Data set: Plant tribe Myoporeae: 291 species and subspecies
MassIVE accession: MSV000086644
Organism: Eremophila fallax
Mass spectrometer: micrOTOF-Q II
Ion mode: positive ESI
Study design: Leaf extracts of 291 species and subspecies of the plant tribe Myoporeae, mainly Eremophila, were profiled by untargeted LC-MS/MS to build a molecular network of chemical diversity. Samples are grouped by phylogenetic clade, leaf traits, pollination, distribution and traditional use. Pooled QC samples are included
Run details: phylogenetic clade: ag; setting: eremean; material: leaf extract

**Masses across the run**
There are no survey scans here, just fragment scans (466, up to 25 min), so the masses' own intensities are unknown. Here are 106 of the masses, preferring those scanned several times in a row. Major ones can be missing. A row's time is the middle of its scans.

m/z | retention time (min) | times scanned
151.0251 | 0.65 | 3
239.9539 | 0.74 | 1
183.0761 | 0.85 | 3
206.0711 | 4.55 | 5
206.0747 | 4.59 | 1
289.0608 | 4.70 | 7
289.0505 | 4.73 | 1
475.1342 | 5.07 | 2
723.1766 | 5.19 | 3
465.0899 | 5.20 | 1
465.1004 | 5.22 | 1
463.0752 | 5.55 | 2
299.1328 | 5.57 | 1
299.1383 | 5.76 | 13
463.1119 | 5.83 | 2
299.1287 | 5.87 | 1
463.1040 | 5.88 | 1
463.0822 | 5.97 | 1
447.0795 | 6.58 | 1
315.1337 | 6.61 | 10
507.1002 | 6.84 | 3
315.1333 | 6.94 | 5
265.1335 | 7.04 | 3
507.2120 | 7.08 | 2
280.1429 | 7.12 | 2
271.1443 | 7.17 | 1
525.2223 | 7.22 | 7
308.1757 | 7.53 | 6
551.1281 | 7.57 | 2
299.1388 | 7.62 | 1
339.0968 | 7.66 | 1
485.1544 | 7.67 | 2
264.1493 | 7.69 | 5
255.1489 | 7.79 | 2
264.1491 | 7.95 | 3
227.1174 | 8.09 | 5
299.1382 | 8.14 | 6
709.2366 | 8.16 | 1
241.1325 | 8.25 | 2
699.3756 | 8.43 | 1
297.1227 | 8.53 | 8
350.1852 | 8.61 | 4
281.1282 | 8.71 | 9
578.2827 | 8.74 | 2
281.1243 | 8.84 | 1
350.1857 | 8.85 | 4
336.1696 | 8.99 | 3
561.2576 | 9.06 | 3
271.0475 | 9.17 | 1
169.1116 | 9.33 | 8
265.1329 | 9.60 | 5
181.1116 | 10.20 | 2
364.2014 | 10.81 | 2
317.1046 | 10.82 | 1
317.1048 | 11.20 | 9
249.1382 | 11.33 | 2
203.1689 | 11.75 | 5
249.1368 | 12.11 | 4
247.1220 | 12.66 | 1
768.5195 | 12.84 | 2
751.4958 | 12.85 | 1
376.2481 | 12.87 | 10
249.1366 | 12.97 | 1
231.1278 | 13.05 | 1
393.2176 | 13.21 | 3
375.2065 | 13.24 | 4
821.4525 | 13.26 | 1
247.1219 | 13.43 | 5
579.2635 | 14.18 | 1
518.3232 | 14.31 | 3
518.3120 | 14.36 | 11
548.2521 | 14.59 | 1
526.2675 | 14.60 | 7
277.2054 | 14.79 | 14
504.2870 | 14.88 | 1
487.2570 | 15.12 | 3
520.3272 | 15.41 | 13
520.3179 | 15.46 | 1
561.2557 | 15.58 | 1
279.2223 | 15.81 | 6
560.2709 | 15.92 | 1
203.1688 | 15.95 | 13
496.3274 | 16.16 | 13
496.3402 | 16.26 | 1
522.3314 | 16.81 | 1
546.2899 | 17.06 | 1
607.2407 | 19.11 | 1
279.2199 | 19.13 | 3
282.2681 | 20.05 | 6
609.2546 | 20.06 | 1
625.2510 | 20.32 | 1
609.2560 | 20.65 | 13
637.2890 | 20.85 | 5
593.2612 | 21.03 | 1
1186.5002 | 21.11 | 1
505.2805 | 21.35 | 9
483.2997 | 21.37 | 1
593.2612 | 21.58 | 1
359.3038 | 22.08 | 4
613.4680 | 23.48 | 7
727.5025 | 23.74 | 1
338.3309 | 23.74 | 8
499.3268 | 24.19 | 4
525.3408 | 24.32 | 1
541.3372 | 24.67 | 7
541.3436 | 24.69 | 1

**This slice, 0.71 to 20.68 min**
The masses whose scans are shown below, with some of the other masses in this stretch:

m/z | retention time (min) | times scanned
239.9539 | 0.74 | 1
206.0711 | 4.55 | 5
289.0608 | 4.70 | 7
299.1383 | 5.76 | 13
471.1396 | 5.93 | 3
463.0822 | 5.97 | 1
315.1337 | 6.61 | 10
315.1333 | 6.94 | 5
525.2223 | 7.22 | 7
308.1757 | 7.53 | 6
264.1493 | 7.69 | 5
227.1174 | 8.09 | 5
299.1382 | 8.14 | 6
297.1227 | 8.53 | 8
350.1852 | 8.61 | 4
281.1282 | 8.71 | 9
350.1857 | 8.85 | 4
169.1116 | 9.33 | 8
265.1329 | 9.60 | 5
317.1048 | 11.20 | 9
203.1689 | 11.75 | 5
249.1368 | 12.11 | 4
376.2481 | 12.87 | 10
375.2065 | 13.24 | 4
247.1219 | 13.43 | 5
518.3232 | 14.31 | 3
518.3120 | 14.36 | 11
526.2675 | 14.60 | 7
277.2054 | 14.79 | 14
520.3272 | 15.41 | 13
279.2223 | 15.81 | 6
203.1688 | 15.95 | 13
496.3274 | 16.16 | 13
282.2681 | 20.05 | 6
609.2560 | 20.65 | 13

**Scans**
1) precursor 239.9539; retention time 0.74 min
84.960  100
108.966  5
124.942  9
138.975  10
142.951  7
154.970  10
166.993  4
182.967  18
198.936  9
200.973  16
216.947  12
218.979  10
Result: Likely inorganic or metal-containing ion.

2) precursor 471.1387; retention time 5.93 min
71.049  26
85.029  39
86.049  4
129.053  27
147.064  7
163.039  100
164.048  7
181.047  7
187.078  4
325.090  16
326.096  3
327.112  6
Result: Likely metal adduct ion.

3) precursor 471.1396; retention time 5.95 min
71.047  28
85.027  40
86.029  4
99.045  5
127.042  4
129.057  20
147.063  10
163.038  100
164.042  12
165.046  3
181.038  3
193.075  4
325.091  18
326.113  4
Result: Likely metal adduct ion.

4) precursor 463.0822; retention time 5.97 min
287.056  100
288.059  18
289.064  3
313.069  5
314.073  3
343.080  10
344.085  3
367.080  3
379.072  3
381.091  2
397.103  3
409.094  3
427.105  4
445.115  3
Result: C21H19O12+; most likely C21H18O12 as [M+H]+. No structure assigned. Class: Flavonoids.
Structure candidates, most likely first:
Scutellarein-7-glucuronide, O=C(O)C1OC(Oc2cc3oc(-c4ccc(O)cc4)cc(=O)c3c(O)c2O)C(O)C(O)C1O as [M+H]+, p=0.21
Luteolin 7-glucuronide, O=C(O)C1OC(Oc2cc(O)c3c(=O)cc(-c4ccc(O)c(O)c4)oc3c2)C(O)C(O)C1O as [M+H]+, p=0.09
O=C(O)C1OC(Oc2cc(O)c3cc(O)c(-c4ccc(O)c(O)c4)[o+]c3c2)C(O)C(O)C1O as [M]+, p=0.06
O=C(O)C1OC(Oc2cc3c(O)cc(O)cc3[o+]c2-c2ccc(O)c(O)c2)C(O)C(O)C1O as [M]+, p=0.05
other, p=0.59
Fragment ions:
287.056 C15H11O6+
313.069 C17H13O6+
343.080 C18H15O7+

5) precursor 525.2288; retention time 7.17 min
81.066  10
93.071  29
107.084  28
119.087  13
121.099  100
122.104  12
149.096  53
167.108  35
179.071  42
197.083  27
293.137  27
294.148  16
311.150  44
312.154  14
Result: Composition C26H37O11+; not identified further. A better scan would help confirm this.
Fragment ions:
93.071 C7H9+
107.084 C8H11+
121.099 C9H13+
149.096 C10H13O+
167.108 C10H15O2+
179.071 C10H11O3+
197.083 C10H13O4+
293.137 C16H21O5+
311.150 C16H23O6+

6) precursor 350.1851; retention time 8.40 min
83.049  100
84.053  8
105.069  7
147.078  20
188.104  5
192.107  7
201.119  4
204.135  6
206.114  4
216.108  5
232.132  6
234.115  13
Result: Best ion formula, uncertain: C21H24N3O2+.
Fragment ions:
83.049 C5H7O+
105.069 C8H9+
232.132 C14H18NO2+

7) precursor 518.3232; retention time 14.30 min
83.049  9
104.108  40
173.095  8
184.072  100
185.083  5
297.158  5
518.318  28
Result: C26H49NO7P+; most likely C26H48NO7P as [M+H]+. No structure assigned. Class: Glycerophospholipids. A better scan would help confirm this.
Fragment ions:
83.049 C5H7O+
104.108 C5H14NO+
173.095 C12H13O+
184.072 C5H15NO4P+
518.318 precursor

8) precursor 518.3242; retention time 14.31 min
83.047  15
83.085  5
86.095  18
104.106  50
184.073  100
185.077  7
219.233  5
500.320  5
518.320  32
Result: C26H49NO7P+; most likely C26H48NO7P as [M+H]+. No structure assigned. Class: Glycerophospholipids.
Fragment ions:
83.047 C5H7O+
83.085 C6H11+
86.095 C5H12N+
104.106 C5H14NO+
184.073 C5H15NO4P+
518.320 precursor

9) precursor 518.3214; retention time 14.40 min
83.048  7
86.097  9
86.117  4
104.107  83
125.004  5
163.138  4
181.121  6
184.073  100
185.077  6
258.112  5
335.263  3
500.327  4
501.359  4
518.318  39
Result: C26H49NO7P+; most likely C26H48NO7P as [M+H]+. No structure assigned. Class: Glycerophospholipids.
Fragment ions:
83.048 C5H7O+
86.097 C5H12N+
104.107 C5H14NO+
181.121 C11H17O2+
518.318 precursor

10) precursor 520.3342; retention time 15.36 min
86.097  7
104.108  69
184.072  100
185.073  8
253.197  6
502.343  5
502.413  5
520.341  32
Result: Tentatively the lipid LPC 18:2 (C26H50NO7P, [M+H]+).
Fragment ions:
86.097 C5H12N+
104.108 C5H14NO+
184.072 C5H15NO4P+
253.197 C19H25+
520.341 precursor

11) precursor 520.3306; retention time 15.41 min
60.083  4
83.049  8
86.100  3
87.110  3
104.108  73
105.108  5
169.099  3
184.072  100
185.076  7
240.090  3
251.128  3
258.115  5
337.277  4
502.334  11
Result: C26H51NO7P+; most likely C26H50NO7P as [M+H]+. No structure assigned. Class: Glycerophospholipids.
Fragment ions:
83.049 C5H7O+
104.108 C5H14NO+
184.072 C5H15NO4P+
502.334 C26H49NO6P+ loss of H2O

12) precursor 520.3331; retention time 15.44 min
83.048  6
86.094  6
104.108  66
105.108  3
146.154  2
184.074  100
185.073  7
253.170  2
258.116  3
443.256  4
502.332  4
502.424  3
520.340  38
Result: C26H51NO7P+; most likely C26H50NO7P as [M+H]+. No structure assigned. Class: Glycerophospholipids.
Fragment ions:
83.048 C5H7O+
86.094 C5H12N+
104.108 C5H14NO+
502.332 C26H49NO6P+ loss of H2O
520.340 precursor

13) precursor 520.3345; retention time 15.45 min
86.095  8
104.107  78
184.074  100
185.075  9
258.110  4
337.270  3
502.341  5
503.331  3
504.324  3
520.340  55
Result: Tentatively the lipid LPC 18:2 (C26H50NO7P, [M+H]+).
Fragment ions:
86.095 C5H12N+
104.107 C5H14NO+
520.340 precursor

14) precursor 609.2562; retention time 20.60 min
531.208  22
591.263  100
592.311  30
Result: Best ion formula, uncertain: C33H36N4NaO6+. What was isolated is the M+2 isotope of that ion.

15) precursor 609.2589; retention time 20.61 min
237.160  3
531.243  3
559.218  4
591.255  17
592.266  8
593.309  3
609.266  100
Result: Best ion formula, uncertain: C33H36N4NaO6+. What was isolated is the M+2 isotope of that ion.

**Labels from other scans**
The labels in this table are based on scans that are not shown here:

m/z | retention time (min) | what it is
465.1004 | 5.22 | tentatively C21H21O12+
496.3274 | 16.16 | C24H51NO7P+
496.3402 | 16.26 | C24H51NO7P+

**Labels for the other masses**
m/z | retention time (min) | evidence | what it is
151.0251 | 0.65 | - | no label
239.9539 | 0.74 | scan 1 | probably an inorganic or metal-containing ion
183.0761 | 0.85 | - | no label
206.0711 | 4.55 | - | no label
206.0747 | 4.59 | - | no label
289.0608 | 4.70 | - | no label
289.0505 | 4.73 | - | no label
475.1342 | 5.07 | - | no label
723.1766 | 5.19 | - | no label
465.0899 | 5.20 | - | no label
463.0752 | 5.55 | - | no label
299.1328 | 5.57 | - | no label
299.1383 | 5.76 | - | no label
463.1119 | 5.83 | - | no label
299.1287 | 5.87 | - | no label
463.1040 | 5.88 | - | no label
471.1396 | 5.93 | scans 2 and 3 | probably a metal adduct ion
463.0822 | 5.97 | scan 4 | probably C21H18O12 [M+H]+
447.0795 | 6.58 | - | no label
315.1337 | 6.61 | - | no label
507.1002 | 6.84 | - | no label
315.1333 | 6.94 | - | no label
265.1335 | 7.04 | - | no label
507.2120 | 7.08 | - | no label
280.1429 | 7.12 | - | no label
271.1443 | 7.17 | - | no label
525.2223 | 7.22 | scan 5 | probably C26H37O11+
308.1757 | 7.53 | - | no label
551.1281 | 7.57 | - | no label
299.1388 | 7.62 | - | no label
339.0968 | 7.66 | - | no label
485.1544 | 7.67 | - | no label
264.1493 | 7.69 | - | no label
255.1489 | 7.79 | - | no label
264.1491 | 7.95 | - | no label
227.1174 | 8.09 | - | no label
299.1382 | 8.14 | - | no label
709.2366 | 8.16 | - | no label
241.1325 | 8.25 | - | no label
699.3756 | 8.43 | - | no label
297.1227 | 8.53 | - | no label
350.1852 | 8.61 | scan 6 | tentatively C21H24N3O2+
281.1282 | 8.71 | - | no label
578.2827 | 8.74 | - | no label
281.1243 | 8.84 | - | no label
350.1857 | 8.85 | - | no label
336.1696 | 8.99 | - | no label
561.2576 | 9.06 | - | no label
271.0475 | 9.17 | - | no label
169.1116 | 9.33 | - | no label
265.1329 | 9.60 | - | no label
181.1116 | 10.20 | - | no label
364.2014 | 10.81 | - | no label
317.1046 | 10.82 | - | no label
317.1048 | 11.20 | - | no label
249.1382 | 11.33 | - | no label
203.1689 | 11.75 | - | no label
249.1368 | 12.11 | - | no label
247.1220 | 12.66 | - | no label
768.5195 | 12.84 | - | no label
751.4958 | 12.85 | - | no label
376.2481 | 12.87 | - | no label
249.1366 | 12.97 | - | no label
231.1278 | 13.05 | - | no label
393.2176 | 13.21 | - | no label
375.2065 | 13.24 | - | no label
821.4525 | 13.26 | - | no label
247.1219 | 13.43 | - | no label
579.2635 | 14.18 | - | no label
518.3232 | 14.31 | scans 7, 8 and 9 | probably C26H48NO7P [M+H]+
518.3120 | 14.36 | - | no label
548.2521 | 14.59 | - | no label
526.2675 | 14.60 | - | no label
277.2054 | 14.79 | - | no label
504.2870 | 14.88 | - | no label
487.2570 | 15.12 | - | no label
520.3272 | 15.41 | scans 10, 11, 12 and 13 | tentatively LPC 18:2, C26H50NO7P [M+H]+
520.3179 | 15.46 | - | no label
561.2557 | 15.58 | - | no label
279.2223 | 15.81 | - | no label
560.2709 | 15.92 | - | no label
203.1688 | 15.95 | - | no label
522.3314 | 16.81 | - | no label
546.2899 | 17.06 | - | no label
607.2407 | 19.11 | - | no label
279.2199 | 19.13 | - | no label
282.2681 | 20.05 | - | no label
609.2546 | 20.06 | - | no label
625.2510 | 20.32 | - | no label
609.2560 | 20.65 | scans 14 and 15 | perhaps an isotope peak of C33H36N4NaO6+
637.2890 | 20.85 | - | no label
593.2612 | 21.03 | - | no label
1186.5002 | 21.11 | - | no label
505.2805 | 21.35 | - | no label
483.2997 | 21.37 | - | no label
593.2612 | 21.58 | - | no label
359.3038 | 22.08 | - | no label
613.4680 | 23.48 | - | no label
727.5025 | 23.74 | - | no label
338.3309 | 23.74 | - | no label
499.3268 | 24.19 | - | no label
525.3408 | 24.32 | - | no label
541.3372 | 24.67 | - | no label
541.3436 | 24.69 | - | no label